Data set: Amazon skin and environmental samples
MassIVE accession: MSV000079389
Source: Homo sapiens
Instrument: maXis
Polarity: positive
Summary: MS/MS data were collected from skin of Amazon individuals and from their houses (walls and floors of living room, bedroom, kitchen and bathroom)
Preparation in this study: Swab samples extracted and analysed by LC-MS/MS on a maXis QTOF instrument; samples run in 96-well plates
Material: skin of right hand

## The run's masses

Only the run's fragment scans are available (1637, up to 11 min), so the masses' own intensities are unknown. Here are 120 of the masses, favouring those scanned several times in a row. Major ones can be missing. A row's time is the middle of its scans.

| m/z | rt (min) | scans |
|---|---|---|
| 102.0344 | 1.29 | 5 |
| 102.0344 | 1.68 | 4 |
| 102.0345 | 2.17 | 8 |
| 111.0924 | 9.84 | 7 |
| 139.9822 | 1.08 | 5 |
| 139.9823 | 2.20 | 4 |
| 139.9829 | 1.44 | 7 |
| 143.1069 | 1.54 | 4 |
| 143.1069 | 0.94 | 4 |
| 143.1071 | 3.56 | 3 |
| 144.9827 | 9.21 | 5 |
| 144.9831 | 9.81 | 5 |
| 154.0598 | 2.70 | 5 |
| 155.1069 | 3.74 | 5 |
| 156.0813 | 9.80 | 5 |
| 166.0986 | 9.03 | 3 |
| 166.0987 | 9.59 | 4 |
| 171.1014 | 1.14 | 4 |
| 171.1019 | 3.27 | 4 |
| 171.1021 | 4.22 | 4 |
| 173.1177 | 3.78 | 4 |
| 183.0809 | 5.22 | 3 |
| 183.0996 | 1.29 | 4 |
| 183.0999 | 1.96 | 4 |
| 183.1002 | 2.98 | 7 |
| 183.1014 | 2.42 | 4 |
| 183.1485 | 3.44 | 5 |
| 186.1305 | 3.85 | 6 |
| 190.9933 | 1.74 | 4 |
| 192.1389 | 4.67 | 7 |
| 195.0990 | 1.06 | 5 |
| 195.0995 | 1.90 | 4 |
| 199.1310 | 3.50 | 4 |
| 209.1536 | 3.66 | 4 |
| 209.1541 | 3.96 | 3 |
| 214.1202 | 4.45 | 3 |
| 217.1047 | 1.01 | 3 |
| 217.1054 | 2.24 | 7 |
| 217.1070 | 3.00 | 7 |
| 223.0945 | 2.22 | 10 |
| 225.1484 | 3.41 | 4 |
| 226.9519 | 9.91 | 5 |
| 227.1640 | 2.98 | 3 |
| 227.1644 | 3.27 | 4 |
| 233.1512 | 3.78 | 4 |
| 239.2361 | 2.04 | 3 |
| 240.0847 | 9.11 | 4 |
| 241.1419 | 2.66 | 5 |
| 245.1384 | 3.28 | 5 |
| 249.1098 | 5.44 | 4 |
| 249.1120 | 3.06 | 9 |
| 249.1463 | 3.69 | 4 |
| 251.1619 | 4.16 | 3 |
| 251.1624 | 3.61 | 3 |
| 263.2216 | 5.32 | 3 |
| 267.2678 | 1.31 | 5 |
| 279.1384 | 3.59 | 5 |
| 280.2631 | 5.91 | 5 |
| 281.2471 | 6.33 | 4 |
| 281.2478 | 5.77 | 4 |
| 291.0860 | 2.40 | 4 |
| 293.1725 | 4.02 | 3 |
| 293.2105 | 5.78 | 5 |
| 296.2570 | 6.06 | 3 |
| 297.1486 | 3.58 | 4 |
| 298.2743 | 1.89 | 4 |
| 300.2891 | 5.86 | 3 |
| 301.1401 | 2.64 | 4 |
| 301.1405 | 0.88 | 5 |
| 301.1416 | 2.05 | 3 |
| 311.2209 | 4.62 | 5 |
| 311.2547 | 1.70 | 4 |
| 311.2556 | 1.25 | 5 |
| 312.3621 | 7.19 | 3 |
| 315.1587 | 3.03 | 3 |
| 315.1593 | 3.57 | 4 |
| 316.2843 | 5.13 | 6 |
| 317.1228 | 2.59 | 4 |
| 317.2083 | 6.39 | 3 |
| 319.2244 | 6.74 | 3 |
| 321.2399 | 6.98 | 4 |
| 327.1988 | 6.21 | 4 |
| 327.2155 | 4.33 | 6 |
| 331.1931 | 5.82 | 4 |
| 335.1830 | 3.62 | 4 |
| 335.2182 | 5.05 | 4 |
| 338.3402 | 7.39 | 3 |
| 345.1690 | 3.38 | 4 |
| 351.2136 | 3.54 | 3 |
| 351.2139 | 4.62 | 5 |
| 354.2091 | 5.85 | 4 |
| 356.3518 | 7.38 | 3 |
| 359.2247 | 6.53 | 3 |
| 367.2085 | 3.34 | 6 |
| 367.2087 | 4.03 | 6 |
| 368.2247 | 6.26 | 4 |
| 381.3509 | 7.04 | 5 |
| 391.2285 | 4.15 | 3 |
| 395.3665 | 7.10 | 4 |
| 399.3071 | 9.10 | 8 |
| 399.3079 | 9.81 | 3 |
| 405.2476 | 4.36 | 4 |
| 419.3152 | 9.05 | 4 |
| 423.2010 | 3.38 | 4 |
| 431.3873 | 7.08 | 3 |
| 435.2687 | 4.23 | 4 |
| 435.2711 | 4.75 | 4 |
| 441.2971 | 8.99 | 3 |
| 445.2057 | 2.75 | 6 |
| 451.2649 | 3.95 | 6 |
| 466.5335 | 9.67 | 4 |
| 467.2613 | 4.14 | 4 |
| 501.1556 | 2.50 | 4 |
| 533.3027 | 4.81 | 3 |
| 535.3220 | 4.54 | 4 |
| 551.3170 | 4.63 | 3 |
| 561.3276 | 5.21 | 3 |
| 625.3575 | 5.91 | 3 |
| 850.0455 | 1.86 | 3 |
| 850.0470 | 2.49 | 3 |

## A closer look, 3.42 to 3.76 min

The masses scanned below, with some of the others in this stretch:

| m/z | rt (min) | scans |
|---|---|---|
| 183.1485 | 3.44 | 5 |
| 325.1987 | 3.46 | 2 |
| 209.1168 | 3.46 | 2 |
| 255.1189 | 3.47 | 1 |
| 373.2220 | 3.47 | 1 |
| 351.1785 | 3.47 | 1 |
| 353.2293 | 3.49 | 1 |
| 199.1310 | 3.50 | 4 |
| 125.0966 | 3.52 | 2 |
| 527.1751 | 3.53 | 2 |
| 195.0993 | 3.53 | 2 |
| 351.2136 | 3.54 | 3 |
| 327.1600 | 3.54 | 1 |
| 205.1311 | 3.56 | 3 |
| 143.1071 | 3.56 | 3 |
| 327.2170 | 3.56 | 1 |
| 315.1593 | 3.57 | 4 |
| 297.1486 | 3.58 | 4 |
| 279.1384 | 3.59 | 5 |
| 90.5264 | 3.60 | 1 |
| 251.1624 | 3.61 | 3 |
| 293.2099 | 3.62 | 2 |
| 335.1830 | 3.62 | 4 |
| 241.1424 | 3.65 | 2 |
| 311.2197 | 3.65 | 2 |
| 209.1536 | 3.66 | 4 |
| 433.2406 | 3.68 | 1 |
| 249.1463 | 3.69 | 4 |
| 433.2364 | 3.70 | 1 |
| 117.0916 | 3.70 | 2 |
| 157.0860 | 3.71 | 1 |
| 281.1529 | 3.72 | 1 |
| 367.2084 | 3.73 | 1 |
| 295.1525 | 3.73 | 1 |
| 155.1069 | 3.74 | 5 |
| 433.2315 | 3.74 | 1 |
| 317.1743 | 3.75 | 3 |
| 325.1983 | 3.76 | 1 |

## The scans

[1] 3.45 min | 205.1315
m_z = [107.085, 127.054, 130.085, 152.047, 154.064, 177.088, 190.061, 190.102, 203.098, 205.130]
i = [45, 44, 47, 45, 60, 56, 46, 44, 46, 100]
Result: Ion formula probably C10H18N2NaO+. This scan alone may not settle the call. Some main peaks are unassigned, so the spectrum may be mixed.

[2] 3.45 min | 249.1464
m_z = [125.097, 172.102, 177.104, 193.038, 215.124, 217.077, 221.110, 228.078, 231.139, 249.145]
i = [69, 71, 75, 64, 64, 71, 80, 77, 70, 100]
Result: Ion formula probably C13H22NaO3+. This scan alone may not settle the call. Some main peaks are unassigned, so the spectrum may be mixed.

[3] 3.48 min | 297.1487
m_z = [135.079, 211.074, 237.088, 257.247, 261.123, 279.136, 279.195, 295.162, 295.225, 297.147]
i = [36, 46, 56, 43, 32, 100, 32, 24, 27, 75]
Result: Ion formula C19H21O3+; adduct and structure open. This scan alone may not settle the call. Some main peaks are unassigned, so the spectrum may be mixed.

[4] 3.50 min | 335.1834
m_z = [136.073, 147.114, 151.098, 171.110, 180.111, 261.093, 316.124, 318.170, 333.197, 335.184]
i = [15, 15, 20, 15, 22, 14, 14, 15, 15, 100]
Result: Ion formula probably C17H28NaO5+. This scan alone may not settle the call. Some main peaks are unassigned, so the spectrum may be mixed.

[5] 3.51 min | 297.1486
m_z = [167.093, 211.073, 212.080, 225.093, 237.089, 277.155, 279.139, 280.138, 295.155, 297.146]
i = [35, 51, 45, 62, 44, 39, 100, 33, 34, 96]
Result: Mass differences fit H2O to 279.139.

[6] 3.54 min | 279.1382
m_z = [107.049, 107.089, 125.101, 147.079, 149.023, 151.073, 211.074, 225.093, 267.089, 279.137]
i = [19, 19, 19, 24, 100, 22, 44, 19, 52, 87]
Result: Ion formula probably C19H19O2+. This scan alone may not settle the call. Some main peaks are unassigned, so the spectrum may be mixed.

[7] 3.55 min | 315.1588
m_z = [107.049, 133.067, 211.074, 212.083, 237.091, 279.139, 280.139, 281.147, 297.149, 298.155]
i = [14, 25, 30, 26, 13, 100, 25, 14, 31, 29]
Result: Ion C19H23O4+, likely [M+H]+ of C19H22O4; structure open.
Peaks:
m/z 298.155 C19H22O3+•
m/z 297.149 C19H21O3+ loss of H2O
m/z 279.139 C19H19O2+ loss of 2 H2O
m/z 237.091 C16H13O2+
m/z 212.083 C14H12O2+•
m/z 211.074 C14H11O2+
m/z 107.049 C7H7O+

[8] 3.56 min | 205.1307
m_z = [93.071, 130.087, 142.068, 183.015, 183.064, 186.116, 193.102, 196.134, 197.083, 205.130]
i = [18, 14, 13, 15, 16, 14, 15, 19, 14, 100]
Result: Ion formula C10H18N2NaO+; adduct and structure open. This scan alone may not settle the call. Some main peaks are unassigned, so the spectrum may be mixed.

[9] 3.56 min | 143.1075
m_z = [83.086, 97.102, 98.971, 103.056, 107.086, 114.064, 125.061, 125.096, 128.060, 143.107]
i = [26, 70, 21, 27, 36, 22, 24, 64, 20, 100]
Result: Ion C8H15O2+, likely [M+H]+ of C8H14O2; structure open.
Possible structures for C8H14O2 [M+H]+ (probability):
CCCC1CCCC(=O)O1 0.17
gamma-Octanolactone, CCCCC1CCC(=O)O1 0.10
something else 0.73
Peaks:
m/z 143.107 precursor
m/z 125.096 C8H13O+ loss of H2O
m/z 107.086 C8H11+ loss of 2 H2O
m/z 97.102 C7H13+ loss of CH2O2
m/z 83.086 C6H11+ loss of C2H4O2

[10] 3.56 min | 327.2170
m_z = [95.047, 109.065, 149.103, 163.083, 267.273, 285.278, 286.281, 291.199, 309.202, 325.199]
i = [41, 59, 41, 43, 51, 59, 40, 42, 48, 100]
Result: Ion formula probably C18H31O5+. Some main peaks are unassigned, so the spectrum may be mixed.

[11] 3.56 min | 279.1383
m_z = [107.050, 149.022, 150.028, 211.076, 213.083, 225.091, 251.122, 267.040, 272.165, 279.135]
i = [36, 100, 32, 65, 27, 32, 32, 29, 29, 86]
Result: Ion formula probably C19H19O2+. This scan alone may not settle the call. Some main peaks are unassigned, so the spectrum may be mixed.

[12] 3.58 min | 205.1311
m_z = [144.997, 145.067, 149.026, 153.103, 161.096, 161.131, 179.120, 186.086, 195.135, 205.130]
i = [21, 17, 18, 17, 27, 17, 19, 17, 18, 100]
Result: Ion formula probably C10H18N2NaO+. This scan alone may not settle the call. Some main peaks are unassigned, so the spectrum may be mixed.

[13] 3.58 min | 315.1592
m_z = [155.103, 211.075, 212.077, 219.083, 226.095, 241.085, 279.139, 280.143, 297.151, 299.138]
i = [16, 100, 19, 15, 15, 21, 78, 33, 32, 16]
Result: Ion C19H23O4+, likely [M+H]+ of C19H22O4; structure open.

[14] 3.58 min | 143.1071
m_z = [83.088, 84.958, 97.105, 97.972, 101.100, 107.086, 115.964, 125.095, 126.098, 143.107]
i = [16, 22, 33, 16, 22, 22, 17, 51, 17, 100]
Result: Ion formula C8H15O2+; adduct and structure open. This scan alone may not settle the call.

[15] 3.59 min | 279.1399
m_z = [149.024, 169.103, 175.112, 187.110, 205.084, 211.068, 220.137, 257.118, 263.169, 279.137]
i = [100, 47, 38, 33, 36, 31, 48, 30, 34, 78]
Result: Ion formula probably C19H19O2+. This scan alone may not settle the call. Some main peaks are unassigned, so the spectrum may be mixed.

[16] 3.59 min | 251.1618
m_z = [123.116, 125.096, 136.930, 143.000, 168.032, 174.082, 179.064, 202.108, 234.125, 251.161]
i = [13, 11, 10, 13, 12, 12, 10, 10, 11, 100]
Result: Ion formula probably C13H24NaO3+. This scan alone may not settle the call.

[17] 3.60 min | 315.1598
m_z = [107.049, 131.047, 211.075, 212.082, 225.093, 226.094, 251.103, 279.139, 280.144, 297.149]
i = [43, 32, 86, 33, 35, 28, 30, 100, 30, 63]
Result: Ion C19H23O4+, likely [M+H]+ of C19H22O4; structure open.

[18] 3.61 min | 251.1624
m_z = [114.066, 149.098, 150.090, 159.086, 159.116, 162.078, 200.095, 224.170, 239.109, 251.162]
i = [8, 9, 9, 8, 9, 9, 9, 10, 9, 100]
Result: Ion formula probably C13H24NaO3+. This scan alone may not settle the call.

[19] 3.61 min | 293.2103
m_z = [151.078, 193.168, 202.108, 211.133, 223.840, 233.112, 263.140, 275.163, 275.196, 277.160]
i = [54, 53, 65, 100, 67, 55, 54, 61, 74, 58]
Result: Ion formula probably C18H29O3+. This scan alone may not settle the call. Some main peaks are unassigned, so the spectrum may be mixed.

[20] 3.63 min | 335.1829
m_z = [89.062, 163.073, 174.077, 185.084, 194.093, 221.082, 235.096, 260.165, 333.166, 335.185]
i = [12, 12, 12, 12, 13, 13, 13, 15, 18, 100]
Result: Ion formula probably C17H28NaO5+. This scan alone may not settle the call. Some main peaks are unassigned, so the spectrum may be mixed.

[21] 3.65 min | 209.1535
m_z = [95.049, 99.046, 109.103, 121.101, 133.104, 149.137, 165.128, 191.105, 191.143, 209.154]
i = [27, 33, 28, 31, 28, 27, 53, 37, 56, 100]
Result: Ion formula C13H21O2+; adduct and structure open. Some main peaks are unassigned, so the spectrum may be mixed.

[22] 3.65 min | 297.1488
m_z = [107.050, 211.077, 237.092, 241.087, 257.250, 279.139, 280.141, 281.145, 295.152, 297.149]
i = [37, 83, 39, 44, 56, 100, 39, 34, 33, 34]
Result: Ion formula C19H21O3+; adduct and structure open.

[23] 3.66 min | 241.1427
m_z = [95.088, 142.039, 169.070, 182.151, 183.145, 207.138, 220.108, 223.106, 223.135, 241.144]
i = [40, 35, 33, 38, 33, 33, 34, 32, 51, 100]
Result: Ion formula probably C13H21O4+. This scan alone may not settle the call. Some main peaks are unassigned, so the spectrum may be mixed.

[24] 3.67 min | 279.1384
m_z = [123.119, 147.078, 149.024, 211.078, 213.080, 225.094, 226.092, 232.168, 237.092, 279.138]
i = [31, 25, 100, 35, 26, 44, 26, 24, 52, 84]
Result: Ion formula probably C19H19O2+. This scan alone may not settle the call. Some main peaks are unassigned, so the spectrum may be mixed.

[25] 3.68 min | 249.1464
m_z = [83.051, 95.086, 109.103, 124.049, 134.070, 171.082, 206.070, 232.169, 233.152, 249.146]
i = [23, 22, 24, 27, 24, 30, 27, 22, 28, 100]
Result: Ion formula probably C13H22NaO3+. This scan alone may not settle the call.

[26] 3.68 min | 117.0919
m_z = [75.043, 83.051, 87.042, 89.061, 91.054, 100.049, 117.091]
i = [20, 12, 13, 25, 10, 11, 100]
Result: Ion formula C6H13O2+; adduct and structure open. This scan alone may not settle the call.

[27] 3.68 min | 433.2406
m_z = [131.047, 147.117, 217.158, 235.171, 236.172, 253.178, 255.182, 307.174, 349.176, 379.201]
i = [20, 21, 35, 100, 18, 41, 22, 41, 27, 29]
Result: Mass differences fit C6H12O6 to 253.178. Small ions: 147.117 C11H15+.

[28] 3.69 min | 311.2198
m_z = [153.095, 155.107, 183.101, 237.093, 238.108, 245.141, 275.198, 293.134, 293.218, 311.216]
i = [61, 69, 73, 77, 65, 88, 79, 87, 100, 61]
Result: Ion formula C18H31O4+; adduct and structure open. This scan alone may not settle the call. Some main peaks are unassigned, so the spectrum may be mixed.

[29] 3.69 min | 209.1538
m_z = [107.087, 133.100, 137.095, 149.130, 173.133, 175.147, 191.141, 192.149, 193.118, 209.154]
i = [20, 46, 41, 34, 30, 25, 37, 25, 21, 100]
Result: Ion formula C13H21O2+; adduct and structure open. This scan alone may not settle the call.

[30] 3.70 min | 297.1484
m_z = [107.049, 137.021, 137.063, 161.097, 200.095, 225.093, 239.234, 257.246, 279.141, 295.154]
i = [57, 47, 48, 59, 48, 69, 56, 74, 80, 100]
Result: Ion formula probably C19H21O3+. Some main peaks are unassigned, so the spectrum may be mixed.

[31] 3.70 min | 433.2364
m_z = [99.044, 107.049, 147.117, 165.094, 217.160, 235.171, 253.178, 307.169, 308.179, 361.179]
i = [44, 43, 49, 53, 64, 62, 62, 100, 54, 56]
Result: Small ions: 147.117 C11H15+.

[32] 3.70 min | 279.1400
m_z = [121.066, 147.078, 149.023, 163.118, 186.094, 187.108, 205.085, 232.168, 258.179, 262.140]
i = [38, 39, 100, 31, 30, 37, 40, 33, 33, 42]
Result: Small ions: 121.066 C8H9O+.

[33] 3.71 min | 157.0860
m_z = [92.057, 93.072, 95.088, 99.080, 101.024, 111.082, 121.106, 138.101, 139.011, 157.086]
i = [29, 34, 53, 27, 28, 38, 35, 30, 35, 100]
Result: Ion formula probably C8H13O3+. Some main peaks are unassigned, so the spectrum may be mixed.

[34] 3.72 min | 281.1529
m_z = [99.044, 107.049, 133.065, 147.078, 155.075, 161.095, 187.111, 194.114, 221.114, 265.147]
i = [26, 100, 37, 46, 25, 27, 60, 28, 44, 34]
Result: Ion formula probably C19H21O2+. Some main peaks are unassigned, so the spectrum may be mixed.

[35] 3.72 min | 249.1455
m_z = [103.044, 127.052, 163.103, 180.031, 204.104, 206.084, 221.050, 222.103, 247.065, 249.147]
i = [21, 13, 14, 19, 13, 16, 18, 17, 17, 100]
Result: Ion formula probably C13H22NaO3+. This scan alone may not settle the call. Some main peaks are unassigned, so the spectrum may be mixed.

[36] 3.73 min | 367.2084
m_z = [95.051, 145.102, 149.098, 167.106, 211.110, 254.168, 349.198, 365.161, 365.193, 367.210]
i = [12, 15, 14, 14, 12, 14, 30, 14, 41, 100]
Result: Mass differences fit H2O to 349.198.

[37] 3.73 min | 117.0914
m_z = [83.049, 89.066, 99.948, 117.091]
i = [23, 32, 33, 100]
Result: Ion C6H13O2+, likely [M+H]+ of C6H12O2; structure open.

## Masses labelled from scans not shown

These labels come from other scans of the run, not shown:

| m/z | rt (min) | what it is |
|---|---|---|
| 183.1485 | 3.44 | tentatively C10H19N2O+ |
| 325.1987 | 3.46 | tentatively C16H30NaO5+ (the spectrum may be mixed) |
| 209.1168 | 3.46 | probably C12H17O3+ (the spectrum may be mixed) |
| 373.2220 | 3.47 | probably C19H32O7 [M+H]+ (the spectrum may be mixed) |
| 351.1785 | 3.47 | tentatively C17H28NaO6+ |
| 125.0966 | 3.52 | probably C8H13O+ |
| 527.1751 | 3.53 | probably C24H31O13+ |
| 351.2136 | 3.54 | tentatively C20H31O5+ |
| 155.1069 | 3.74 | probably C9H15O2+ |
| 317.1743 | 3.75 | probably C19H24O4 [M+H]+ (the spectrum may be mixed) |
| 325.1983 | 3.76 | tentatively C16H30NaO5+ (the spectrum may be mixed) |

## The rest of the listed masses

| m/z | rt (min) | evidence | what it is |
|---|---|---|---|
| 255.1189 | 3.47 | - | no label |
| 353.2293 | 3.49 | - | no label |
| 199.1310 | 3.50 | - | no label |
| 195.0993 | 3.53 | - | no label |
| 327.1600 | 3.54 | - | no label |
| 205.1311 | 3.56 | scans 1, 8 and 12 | tentatively C10H18N2NaO+ (the spectrum may be mixed) |
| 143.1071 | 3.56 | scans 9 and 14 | probably C8H14O2 [M+H]+ |
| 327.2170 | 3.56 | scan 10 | tentatively C18H31O5+ (the spectrum may be mixed) |
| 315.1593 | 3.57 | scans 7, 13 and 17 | probably C19H22O4 [M+H]+ |
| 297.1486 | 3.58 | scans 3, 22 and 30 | probably C19H21O3+ (the spectrum may be mixed) |
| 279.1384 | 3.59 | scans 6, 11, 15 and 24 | tentatively C19H19O2+ (the spectrum may be mixed) |
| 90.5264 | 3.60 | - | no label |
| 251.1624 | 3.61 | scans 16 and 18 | tentatively C13H24NaO3+ |
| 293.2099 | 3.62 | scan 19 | tentatively C18H29O3+ (the spectrum may be mixed) |
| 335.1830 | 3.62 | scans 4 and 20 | tentatively C17H28NaO5+ (the spectrum may be mixed) |
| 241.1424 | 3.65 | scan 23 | tentatively C13H21O4+ (the spectrum may be mixed) |
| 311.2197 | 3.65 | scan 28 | probably C18H31O4+ (the spectrum may be mixed) |
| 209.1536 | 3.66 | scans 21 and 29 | probably C13H21O2+ (the spectrum may be mixed) |
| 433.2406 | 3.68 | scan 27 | no label |
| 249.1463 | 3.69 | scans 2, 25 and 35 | tentatively C13H22NaO3+ (the spectrum may be mixed) |
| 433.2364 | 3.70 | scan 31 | no label |
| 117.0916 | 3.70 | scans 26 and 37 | probably C6H12O2 [M+H]+ |
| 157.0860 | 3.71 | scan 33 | tentatively C8H13O3+ (the spectrum may be mixed) |
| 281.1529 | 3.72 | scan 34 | tentatively C19H21O2+ (the spectrum may be mixed) |
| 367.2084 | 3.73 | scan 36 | no label |
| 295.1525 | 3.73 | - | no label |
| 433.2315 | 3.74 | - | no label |